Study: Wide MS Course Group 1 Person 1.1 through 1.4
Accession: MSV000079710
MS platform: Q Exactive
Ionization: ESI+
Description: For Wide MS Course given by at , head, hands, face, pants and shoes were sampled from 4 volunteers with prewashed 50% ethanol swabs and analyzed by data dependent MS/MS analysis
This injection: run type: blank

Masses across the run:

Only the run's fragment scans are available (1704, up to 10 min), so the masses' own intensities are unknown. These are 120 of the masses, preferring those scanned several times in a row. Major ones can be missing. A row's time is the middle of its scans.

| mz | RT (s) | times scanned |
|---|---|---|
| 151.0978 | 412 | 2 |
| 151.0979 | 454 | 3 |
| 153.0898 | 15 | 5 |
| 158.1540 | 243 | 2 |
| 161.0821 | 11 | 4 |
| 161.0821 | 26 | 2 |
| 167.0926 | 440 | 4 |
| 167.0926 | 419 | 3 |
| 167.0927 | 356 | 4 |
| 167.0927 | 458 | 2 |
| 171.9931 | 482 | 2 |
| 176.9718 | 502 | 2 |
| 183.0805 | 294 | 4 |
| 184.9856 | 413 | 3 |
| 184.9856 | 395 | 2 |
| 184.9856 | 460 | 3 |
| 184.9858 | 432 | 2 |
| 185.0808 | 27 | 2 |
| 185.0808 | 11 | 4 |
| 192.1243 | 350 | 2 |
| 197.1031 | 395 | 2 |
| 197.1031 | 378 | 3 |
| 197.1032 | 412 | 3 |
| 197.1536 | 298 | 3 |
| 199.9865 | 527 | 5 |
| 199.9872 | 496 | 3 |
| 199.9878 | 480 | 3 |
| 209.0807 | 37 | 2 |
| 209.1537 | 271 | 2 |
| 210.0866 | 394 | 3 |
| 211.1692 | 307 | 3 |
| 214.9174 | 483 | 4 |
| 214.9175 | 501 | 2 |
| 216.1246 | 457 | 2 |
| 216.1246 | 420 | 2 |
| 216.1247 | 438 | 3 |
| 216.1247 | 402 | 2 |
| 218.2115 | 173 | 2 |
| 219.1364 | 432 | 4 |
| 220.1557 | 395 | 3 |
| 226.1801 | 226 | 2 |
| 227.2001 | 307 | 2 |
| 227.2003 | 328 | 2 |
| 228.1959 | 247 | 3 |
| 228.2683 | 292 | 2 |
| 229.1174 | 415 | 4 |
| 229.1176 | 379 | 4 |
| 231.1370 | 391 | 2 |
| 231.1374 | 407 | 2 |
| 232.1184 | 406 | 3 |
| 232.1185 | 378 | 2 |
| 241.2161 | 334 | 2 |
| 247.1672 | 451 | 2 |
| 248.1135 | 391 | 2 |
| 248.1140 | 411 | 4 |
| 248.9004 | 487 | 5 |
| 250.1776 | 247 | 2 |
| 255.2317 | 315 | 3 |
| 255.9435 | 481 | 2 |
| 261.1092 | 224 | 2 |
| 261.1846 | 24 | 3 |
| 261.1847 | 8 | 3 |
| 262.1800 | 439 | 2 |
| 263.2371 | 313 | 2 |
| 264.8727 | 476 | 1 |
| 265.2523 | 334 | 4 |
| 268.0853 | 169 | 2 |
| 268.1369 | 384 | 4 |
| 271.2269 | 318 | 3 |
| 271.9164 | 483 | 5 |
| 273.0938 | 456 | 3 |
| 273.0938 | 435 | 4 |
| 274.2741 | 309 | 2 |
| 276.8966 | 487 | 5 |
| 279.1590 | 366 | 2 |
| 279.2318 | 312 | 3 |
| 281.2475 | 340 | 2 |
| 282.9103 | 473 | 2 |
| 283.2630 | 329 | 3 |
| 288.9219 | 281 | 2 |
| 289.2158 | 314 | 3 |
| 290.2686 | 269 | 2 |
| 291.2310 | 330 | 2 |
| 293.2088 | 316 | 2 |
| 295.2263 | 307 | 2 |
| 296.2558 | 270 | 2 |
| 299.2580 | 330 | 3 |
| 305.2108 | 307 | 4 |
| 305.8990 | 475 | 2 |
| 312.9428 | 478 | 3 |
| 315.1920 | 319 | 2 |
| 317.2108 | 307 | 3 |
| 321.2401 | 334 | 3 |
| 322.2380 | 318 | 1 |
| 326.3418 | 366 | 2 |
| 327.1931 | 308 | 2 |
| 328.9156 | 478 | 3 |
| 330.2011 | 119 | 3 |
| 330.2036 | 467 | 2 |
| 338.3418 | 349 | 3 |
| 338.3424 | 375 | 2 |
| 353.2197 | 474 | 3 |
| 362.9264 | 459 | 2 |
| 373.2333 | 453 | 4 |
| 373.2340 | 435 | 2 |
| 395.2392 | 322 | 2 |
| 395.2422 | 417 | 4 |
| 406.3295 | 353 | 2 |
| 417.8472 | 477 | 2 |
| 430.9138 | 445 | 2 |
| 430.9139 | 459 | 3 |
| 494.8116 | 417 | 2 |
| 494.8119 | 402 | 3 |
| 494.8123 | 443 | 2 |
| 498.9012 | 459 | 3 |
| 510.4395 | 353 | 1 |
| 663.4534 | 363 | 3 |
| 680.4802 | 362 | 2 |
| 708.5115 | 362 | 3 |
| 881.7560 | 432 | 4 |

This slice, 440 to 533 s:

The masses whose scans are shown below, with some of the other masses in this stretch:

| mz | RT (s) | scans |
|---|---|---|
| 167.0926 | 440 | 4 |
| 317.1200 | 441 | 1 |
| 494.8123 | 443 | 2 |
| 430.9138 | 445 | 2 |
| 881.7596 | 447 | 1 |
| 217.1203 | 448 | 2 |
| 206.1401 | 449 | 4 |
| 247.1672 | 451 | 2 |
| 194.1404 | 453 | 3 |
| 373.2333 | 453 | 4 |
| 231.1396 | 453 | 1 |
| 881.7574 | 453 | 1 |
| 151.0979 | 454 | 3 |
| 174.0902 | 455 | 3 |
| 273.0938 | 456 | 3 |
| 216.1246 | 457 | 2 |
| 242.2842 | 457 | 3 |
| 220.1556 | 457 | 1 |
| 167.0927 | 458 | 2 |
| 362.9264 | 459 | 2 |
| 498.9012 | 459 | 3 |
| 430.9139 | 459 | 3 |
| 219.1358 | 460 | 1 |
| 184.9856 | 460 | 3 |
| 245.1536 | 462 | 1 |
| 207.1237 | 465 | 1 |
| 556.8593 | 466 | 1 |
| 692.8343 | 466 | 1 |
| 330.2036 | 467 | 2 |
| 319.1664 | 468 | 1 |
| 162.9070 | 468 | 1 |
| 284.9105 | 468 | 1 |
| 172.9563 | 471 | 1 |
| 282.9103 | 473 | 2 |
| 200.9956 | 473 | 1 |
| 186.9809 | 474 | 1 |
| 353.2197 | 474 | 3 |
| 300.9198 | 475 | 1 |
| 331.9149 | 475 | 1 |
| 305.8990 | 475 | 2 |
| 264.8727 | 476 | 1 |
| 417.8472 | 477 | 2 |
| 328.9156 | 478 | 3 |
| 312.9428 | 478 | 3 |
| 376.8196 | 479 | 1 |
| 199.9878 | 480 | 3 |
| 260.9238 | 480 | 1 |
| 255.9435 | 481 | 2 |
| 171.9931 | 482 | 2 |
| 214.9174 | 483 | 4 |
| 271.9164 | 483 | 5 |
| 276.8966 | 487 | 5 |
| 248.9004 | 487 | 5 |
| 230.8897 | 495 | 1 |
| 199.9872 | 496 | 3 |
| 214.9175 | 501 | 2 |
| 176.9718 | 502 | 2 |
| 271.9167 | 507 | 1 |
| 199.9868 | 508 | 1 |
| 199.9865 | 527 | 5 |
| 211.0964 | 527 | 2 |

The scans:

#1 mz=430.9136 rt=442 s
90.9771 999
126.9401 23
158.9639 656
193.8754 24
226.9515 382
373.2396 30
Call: Reads as salt cluster ion. (p = 0.84)

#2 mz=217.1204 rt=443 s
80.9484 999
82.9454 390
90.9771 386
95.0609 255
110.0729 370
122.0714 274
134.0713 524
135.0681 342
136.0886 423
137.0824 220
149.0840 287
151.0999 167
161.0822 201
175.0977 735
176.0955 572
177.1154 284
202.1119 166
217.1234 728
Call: Fragments with one fitting formula: 161.0822 C8H9N4+, 137.0824 C6H9N4+, 134.0713 C7H8N3+, 122.0714 C6H8N3+, 95.0609 C5H7N2+.

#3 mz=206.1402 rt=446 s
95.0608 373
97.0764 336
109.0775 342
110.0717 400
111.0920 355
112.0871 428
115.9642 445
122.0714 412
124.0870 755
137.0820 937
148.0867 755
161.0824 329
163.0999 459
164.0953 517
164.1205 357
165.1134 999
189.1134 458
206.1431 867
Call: Precursor loses NH3 to 189.1134, C2H7N to 161.0824. Fragments with one fitting formula: 161.0824 C8H9N4+, 124.0870 C6H10N3+, 122.0714 C6H8N3+, 112.0871 C5H10N3+, 111.0920 C6H11N2+, 110.0717 C5H8N3+, 97.0764 C5H9N2+, 95.0608 C5H7N2+. Possible markers: 110.0717 (histidine immonium).

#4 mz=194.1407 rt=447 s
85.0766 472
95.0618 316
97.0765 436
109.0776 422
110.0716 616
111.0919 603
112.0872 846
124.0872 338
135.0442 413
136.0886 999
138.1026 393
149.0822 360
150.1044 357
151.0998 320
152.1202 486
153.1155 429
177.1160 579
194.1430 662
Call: Fragments with one fitting formula: 138.1026 C7H12N3+, 124.0872 C6H10N3+, 112.0872 C5H10N3+, 111.0919 C6H11N2+, 110.0716 C5H8N3+, 97.0765 C5H9N2+, 85.0766 C4H9N2+. Possible markers: 110.0716 (histidine immonium).

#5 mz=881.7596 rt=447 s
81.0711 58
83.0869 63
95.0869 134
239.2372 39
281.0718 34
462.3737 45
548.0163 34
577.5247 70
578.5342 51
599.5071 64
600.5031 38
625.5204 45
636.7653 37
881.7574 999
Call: Composition C57H101O6+; not identified further.

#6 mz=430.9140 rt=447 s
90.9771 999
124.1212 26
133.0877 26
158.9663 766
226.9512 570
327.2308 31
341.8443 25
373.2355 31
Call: Reads as salt cluster ion. (p = 0.84)

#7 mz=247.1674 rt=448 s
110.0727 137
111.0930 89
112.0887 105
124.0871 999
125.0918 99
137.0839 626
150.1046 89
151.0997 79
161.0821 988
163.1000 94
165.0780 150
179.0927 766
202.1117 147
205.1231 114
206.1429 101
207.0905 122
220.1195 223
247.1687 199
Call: Tentative composition C12H19N6+. Another ion of the same compound would help confirm this. Some main peaks are unassigned, so the spectrum may be mixed.

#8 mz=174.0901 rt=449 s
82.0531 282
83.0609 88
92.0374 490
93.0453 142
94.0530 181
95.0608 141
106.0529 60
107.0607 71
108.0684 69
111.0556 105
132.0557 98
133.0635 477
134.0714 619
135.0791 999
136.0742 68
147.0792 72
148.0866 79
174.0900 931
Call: Fragments with one fitting formula: 134.0714 C7H8N3+, 132.0557 C7H6N3+, 107.0607 C6H7N2+.

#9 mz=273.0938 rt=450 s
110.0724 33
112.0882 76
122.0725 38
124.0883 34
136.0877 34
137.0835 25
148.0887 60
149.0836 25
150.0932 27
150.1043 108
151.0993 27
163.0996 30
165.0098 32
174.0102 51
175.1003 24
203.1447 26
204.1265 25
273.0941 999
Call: Unknown.

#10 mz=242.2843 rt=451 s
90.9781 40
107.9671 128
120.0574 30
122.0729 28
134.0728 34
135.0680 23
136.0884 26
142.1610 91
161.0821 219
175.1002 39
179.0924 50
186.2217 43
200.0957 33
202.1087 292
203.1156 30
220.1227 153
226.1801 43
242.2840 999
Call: Tentative composition C16H36N+.

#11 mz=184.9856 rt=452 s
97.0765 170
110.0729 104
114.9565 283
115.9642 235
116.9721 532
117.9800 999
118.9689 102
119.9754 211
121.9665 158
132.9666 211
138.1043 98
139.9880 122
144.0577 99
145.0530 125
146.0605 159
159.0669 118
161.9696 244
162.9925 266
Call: Reads as inorganic or metal-containing ion. (p = 0.80)

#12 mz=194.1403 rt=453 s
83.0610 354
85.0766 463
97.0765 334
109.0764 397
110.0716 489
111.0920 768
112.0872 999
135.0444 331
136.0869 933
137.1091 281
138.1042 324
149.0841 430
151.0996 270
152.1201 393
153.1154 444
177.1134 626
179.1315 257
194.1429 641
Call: Precursor loses NH3 to 177.1134, C2H7N to 149.0841. Ranked ion formulas (unconfirmed): C9H16N5+, score 0.73. If right, neutral C9H15N5, [M+H]+. Under C9H16N5+: assigned product ions: 136.0869 C7H10N3+, 112.0872 C5H10N3+, 111.0920 C6H11N2+, 110.0716 C5H8N3+, 109.0764 C6H9N2+, 97.0765 C5H9N2+, 85.0766 C4H9N2+, 83.0610 C4H7N2+.

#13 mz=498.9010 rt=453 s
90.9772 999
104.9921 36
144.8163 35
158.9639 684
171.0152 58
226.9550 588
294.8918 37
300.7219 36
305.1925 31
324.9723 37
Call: Reads as salt cluster ion. (p = 0.96)

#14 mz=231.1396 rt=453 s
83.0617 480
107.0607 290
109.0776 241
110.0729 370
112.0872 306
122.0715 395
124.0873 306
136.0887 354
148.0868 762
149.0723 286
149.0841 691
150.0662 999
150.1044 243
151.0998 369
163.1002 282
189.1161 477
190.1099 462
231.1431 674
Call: Fragments with one fitting formula: 124.0873 C6H10N3+, 112.0872 C5H10N3+.

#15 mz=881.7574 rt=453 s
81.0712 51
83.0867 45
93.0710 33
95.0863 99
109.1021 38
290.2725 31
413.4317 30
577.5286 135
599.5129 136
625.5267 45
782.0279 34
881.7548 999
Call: Fragments with one fitting formula: 109.1021 C8H13+, 95.0863 C7H11+.

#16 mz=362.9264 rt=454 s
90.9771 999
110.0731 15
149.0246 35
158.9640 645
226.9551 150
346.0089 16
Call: Reads as salt cluster ion. (p = 0.94)

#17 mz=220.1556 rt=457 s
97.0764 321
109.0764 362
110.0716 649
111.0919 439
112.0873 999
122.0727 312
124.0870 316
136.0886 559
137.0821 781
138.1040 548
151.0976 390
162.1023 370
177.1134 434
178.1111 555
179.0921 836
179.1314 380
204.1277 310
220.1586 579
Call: Fragments with one fitting formula: 124.0870 C6H10N3+, 112.0873 C5H10N3+, 111.0919 C6H11N2+, 110.0716 C5H8N3+, 109.0764 C6H9N2+, 97.0764 C5H9N2+. Possible markers: 110.0716 (histidine immonium).

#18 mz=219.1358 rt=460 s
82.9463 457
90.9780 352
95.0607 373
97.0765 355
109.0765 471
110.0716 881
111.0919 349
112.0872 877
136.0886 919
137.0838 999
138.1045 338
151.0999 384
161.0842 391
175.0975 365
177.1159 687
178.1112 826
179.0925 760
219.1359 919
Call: Tentative composition C10H15N6+. Another ion of the same compound would help confirm this. Some main peaks are unassigned, so the spectrum may be mixed.

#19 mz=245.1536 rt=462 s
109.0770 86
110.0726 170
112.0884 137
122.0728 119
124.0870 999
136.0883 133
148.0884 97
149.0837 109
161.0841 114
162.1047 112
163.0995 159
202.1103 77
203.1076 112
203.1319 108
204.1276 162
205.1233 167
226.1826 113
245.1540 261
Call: Tentative composition C16H21O2+. Another ion of the same compound would help confirm this.

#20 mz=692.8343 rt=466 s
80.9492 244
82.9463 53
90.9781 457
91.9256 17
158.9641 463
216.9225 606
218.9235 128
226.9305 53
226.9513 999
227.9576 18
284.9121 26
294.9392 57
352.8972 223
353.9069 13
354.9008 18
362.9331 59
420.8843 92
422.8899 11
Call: Reads as inorganic or metal-containing ion. (p = 0.80)

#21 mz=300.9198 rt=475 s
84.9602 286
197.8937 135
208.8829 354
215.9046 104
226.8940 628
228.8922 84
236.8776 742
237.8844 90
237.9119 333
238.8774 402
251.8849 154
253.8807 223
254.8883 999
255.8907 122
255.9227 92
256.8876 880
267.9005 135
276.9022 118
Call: Reads as inorganic or metal-containing ion. (p = 0.80)

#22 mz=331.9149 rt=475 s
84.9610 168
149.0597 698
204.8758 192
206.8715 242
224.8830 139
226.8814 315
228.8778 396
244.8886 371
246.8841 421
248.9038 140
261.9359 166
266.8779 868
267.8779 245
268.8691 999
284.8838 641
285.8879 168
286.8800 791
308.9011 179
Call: Reads as inorganic or metal-containing ion. (p = 0.80)

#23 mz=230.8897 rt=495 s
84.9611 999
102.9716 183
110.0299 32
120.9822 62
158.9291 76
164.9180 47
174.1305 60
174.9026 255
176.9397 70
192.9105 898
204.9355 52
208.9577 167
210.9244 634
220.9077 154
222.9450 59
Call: Reads as inorganic or metal-containing ion. (p = 0.80)

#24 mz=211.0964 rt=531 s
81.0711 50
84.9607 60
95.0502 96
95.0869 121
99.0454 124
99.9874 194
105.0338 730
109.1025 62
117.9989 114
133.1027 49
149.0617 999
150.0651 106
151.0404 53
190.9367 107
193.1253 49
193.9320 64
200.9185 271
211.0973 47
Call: C11H15O4+; most likely C11H14O4 as [M+H]+. No structure assigned. Some main peaks are unassigned, so the spectrum may be mixed.

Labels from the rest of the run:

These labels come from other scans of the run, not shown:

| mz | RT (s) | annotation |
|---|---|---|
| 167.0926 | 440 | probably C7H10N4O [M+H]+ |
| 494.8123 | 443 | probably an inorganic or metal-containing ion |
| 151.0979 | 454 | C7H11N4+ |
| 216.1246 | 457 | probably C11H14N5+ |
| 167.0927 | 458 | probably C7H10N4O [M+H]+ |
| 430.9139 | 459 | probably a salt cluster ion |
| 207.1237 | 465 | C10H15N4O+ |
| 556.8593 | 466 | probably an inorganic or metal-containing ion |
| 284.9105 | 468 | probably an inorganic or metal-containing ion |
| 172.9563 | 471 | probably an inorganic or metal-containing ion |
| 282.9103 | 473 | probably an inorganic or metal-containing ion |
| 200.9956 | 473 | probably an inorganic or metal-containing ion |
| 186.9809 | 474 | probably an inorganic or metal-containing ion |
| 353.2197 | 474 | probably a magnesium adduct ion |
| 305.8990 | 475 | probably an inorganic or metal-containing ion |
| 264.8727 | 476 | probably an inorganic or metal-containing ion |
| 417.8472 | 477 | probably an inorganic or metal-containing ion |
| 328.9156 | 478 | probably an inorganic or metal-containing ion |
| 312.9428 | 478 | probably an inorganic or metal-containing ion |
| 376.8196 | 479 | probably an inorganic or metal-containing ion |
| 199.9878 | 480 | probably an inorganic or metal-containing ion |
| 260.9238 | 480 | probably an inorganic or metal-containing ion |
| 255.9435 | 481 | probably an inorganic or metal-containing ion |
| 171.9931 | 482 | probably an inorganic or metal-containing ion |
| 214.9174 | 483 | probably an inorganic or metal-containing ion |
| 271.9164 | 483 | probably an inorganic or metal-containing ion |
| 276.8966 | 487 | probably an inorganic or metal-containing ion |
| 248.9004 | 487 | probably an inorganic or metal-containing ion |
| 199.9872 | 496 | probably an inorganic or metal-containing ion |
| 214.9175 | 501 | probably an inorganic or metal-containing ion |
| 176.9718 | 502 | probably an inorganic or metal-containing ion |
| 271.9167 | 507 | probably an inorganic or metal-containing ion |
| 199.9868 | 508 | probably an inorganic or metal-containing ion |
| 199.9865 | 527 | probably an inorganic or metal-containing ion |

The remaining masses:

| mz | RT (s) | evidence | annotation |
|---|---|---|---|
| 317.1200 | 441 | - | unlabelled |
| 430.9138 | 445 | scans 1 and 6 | probably a salt cluster ion |
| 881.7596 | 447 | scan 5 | probably C57H101O6+ |
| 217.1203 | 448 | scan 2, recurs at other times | unlabelled (perhaps background, or a peak's tail) |
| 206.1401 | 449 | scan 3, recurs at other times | unlabelled (perhaps background, or a peak's tail) |
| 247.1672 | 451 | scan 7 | tentatively C12H19N6+ (the spectrum may be mixed) |
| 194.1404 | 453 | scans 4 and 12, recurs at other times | unlabelled (perhaps background, or a peak's tail) |
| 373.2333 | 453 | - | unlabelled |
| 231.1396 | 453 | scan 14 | unlabelled |
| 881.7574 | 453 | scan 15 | unlabelled |
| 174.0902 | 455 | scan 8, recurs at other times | unlabelled (perhaps background, or a peak's tail) |
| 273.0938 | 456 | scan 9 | unlabelled |
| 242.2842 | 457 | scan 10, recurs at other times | tentatively C16H36N+ (perhaps background, or a peak's tail) |
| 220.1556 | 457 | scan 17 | unlabelled |
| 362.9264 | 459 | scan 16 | probably a salt cluster ion |
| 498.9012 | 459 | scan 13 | probably a salt cluster ion |
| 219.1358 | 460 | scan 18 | tentatively C10H15N6+ (the spectrum may be mixed) |
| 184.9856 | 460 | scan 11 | probably an inorganic or metal-containing ion |
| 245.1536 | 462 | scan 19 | tentatively C16H21O2+ |
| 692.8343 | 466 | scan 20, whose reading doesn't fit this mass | unlabelled |
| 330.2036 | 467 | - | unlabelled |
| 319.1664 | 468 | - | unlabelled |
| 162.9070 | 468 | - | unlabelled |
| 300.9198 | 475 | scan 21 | probably an inorganic or metal-containing ion |
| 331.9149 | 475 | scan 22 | probably an inorganic or metal-containing ion |
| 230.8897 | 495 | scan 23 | probably an inorganic or metal-containing ion |
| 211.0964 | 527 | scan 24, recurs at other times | probably C11H14O4 [M+H]+ (the spectrum may be mixed) (perhaps background, or a peak's tail) |